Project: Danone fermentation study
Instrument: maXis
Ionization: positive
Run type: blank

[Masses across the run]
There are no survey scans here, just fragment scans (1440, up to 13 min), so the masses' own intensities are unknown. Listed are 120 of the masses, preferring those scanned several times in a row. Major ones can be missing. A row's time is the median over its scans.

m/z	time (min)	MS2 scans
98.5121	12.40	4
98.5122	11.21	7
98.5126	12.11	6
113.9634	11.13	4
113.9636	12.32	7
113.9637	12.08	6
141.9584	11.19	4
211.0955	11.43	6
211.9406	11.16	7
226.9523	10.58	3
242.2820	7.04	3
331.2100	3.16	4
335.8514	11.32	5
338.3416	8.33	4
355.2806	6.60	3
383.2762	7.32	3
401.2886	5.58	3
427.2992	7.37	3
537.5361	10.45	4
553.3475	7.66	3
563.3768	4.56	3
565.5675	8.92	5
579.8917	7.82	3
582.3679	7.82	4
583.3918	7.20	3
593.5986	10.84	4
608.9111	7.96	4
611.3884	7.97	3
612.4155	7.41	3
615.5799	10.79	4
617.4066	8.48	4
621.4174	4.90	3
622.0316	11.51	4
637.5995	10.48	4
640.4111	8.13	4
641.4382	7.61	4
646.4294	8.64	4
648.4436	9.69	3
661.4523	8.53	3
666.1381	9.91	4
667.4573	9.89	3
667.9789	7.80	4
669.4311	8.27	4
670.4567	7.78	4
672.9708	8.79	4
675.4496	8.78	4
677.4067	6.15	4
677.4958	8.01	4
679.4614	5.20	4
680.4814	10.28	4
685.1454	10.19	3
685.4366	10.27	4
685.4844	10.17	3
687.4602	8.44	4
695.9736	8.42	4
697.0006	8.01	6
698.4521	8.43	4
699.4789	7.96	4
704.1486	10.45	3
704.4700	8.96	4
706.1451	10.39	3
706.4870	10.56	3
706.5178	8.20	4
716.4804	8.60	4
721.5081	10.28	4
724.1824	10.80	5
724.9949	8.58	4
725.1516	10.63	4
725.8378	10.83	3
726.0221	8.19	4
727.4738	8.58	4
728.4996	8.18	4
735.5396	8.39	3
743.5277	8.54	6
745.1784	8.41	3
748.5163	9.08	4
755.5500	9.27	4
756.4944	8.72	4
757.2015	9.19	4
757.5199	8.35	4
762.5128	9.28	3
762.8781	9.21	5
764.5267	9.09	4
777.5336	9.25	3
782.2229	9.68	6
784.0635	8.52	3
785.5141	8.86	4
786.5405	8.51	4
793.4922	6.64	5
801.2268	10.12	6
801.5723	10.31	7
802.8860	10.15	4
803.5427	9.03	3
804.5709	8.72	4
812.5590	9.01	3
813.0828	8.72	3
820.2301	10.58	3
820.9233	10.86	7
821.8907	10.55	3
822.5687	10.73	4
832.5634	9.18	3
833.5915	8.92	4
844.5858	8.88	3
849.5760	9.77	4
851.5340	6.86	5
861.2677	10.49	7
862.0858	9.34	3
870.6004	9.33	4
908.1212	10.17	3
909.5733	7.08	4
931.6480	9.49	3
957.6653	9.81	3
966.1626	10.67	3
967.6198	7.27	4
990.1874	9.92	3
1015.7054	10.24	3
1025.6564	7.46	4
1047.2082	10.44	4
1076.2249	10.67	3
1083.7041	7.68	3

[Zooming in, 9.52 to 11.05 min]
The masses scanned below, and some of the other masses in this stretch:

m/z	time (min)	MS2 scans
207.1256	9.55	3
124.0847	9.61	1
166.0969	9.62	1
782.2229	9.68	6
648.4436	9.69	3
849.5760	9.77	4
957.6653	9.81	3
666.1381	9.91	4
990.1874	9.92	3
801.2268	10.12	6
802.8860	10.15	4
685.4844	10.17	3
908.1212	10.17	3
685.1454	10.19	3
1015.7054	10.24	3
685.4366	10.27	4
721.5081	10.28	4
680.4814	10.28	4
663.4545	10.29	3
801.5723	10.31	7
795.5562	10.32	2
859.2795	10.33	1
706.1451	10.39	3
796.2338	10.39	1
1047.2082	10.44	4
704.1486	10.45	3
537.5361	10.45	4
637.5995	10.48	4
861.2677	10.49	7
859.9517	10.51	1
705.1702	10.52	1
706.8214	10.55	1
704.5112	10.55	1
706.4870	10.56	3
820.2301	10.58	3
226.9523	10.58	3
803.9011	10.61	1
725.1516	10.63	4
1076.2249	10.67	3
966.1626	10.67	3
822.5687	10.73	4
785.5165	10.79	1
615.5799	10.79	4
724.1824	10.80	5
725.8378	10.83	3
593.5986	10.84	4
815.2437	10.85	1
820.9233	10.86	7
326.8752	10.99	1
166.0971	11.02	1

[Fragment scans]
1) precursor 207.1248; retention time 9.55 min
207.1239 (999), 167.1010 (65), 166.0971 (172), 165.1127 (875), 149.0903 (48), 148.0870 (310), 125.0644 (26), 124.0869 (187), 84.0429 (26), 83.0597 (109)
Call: Ion C10H15N4O+, likely [M+H]+ of C10H14N4O; structure open. (p = 0.81).
Peak assignments:
  83.0597 = C4H7N2+ (loss of C6H8N2O)
  124.0869 = C6H10N3+ (loss of C4H5NO)
  148.0870 = C8H10N3+ (loss of C2H5NO)
  165.1127 = C8H13N4+ (loss of C2H2O)
  166.0971 = C8H12N3O+ (loss of C2H3N)
  207.1239 = precursor

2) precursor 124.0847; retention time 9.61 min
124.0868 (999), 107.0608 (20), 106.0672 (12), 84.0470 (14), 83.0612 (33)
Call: The ion is C6H10N3+. (p = 0.91).
Peak assignments:
  83.0612 = C4H7N2+ (loss of C2H3N)
  107.0608 = C6H7N2+ (loss of NH3)
  124.0868 = precursor

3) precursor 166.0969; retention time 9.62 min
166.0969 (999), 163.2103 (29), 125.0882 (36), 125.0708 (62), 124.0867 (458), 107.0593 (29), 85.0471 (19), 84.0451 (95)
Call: Ion C8H12N3O+, likely [M+H]+ of C8H11N3O; structure open. (p = 0.97). Class: Organonitrogen compounds.
Peak assignments:
  84.0451 = C4H6NO+ (loss of C4H6N2)
  107.0593 = C6H7N2+ (loss of C2H5NO)
  124.0867 = C6H10N3+ (loss of C2H2O)
  125.0708 = C6H9N2O+ (loss of C2H3N)
  166.0969 = precursor
Candidates for C8H11N3O [M+H]+, with the chance of each:
  N-(4,6-dimethylpyrimidin-2-yl)acetamide, CC(=O)Nc1nc(C)cc(C)n1 5%
  N-(2,5-dimethylpyrimidin-4-yl)acetamide, CC(=O)Nc1nc(C)ncc1C (in silico) 5%
  other 90%

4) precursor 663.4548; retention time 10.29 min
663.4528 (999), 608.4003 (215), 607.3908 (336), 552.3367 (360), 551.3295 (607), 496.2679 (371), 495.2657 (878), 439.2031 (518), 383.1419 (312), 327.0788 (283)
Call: Level 2: Tris(2,4-di-tert-butylphenyl)phosphate | C42H63O4P | [M+H]+ | CC(C)(C)c1ccc(OP(=O)(Oc2ccc(C(C)(C)C)cc2C(C)(C)C)Oc2ccc(C(C)(C)C)cc2C(C)(C)C)c(C(C)(C)C)c1. (Organic acids and derivatives / Organic phosphoric acids and derivatives).
Peak assignments:
  383.1419 = C22H24O4P+
  439.2031 = C26H32O4P+
  495.2657 = C30H40O4P+ (loss of C12H24)
  551.3295 = C34H48O4P+ (loss of C8H16)
  552.3367 = C34H49O4P+•
  607.3908 = C38H56O4P+ (loss of C4H8)
  608.4003 = C38H57O4P+•
  663.4528 = precursor

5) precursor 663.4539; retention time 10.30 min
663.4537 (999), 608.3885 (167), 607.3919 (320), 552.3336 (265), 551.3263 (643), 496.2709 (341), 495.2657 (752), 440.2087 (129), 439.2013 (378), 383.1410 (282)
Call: [M+H]+ of C42H63O4P. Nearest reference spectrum Tris(2,4-di-tert-butylphenyl)phosphate, CC(C)(C)c1ccc(OP(=O)(Oc2ccc(C(C)(C)C)cc2C(C)(C)C)Oc2ccc(C(C)(C)C)cc2C(C)(C)C)c(C(C)(C)C)c1; the fit is partial, so an isomer is as likely. Compound class: Organic acids and derivatives / Organic phosphoric acids and derivatives.
Peak assignments:
  383.1410 = C22H24O4P+
  439.2013 = C26H32O4P+
  440.2087 = C26H33O4P+•
  495.2657 = C30H40O4P+ (loss of C12H24)
  551.3263 = C34H48O4P+ (loss of C8H16)
  552.3336 = C34H49O4P+•
  607.3919 = C38H56O4P+ (loss of C4H8)
  663.4537 = precursor

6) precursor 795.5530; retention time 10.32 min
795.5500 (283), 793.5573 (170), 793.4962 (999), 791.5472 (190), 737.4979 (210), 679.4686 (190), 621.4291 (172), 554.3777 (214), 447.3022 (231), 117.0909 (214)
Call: Small ions: 117.0909 C6H13O2+. Formula: undetermined. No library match.

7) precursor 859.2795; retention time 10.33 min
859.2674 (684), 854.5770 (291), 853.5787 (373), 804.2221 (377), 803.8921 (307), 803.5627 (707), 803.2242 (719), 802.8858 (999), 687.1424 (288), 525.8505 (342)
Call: Formula: undetermined. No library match.

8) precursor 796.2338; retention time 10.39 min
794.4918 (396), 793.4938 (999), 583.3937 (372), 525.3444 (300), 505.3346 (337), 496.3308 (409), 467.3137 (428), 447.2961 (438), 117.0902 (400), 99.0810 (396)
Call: Small ions: 99.0810 C6H11O+. Formula: undetermined. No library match.

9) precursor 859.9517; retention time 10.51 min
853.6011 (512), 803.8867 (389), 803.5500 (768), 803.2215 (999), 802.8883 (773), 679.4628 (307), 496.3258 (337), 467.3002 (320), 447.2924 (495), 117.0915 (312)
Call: Precursor loses C4H8 to 803.8867. Small ions: 117.0915 C6H13O2+. Formula: undetermined. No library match.

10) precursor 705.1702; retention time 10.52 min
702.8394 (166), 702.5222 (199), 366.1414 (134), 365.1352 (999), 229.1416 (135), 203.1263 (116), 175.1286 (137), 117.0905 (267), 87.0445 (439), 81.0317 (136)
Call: Best formula C27H30F2N4O16 as [M+H]+; not identified further.
Peak assignments:
  81.0317 = C3H3N3+•
  87.0445 = C4H7O2+
  117.0905 = C6H13O2+
  175.1286 = C10H17F2+

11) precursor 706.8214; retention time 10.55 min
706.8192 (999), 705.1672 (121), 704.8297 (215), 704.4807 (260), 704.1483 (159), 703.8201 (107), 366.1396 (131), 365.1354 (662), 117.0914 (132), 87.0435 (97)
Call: Small ions: 117.0914 C6H13O2+, 87.0435 C4H7O2+. Formula: undetermined. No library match.

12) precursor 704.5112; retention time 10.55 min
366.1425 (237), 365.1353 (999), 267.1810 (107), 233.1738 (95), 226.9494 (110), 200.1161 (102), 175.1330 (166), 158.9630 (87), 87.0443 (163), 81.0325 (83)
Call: Small ions: 87.0443 C4H7O2+. Ranked ion formulas (unconfirmed): C33H76N3O8P2+, score 0.09. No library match.

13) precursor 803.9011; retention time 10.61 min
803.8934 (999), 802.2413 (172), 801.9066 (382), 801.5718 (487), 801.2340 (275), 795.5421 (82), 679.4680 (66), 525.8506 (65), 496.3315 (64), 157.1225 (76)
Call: Small ions: 157.1225 C9H17O2+. Formula: undetermined. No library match.

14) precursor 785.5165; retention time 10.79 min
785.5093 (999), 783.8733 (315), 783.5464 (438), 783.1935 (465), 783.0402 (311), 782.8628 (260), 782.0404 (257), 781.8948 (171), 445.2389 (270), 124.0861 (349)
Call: Small ions: 124.0861 C6H10N3+. Formula: undetermined. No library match.

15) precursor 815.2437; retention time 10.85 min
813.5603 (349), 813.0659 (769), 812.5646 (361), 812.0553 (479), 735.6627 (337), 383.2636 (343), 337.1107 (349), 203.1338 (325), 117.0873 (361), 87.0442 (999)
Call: Small ions: 87.0442 C4H7O2+. Formula: undetermined. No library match.

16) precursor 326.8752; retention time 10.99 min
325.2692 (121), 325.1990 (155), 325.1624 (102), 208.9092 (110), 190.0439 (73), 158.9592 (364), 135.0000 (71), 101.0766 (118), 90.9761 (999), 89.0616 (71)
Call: Reads as inorganic or metal-containing ion. (p = 0.80)

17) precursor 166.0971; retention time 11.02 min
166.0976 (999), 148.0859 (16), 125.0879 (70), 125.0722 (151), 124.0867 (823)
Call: Ion C8H12N3O+, likely [M+H]+ of C8H11N3O; structure open. (p = 1.00). Class: Organonitrogen compounds.
Peak assignments:
  124.0867 = C6H10N3+ (loss of C2H2O)
  166.0976 = precursor
Candidates for C8H11N3O [M+H]+, with the chance of each:
  N-(4,6-dimethylpyrimidin-2-yl)acetamide, CC(=O)Nc1nc(C)cc(C)n1 5%
  N-(2,5-dimethylpyrimidin-4-yl)acetamide, CC(=O)Nc1nc(C)ncc1C (in silico) 5%
  other 90%

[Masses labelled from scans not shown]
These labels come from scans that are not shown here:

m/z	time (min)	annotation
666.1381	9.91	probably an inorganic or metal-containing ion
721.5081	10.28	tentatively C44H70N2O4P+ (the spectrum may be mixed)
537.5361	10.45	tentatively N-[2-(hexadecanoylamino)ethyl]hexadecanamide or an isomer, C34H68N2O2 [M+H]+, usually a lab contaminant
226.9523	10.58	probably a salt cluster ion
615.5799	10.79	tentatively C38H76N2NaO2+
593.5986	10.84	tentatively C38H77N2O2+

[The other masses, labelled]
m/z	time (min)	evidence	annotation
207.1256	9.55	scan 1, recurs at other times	probably C10H14N4O [M+H]+ (perhaps background, or a peak's tail)
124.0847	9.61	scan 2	C6H10N3+
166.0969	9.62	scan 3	probably C8H11N3O [M+H]+
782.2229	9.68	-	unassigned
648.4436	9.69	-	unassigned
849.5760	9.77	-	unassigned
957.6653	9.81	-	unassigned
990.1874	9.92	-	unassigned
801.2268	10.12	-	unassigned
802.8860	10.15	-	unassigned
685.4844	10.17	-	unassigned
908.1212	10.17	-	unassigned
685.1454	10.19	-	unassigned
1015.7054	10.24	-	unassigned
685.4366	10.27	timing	probably [M+Na]+ of the molecule that gives 663.4545 (putatively Tris(2,4-di-tert-butylphenyl)phosphate), usually a lab contaminant
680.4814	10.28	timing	probably [M+NH4]+ of the molecule that gives 663.4545 (putatively Tris(2,4-di-tert-butylphenyl)phosphate), usually a lab contaminant
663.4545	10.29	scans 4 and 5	putatively Tris(2,4-di-tert-butylphenyl)phosphate, C42H63O4P [M+H]+, usually a lab contaminant
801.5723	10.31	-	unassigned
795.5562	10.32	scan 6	unassigned
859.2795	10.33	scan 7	unassigned
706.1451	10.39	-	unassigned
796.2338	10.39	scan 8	unassigned
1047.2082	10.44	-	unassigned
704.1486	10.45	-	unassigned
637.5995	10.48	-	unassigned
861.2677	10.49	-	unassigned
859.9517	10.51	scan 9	unassigned
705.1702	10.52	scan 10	probably C27H30F2N4O16 [M+H]+
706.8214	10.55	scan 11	unassigned
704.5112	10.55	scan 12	unassigned
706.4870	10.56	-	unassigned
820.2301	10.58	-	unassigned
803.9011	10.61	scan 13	unassigned
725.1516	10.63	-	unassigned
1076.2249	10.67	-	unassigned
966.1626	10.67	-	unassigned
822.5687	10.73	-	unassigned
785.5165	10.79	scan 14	unassigned
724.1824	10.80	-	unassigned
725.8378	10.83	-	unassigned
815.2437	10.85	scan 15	unassigned
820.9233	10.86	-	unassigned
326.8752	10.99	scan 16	probably an inorganic or metal-containing ion
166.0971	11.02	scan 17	probably C8H11N3O [M+H]+

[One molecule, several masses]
- At 10.29 min, 3 masses probably come from one molecule, putatively Tris(2,4-di-tert-butylphenyl)phosphate (C42H63O4P), usually a lab contaminant: 663.4545 [M+H]+, 685.4366 [M+Na]+ and 680.4814 [M+NH4]+.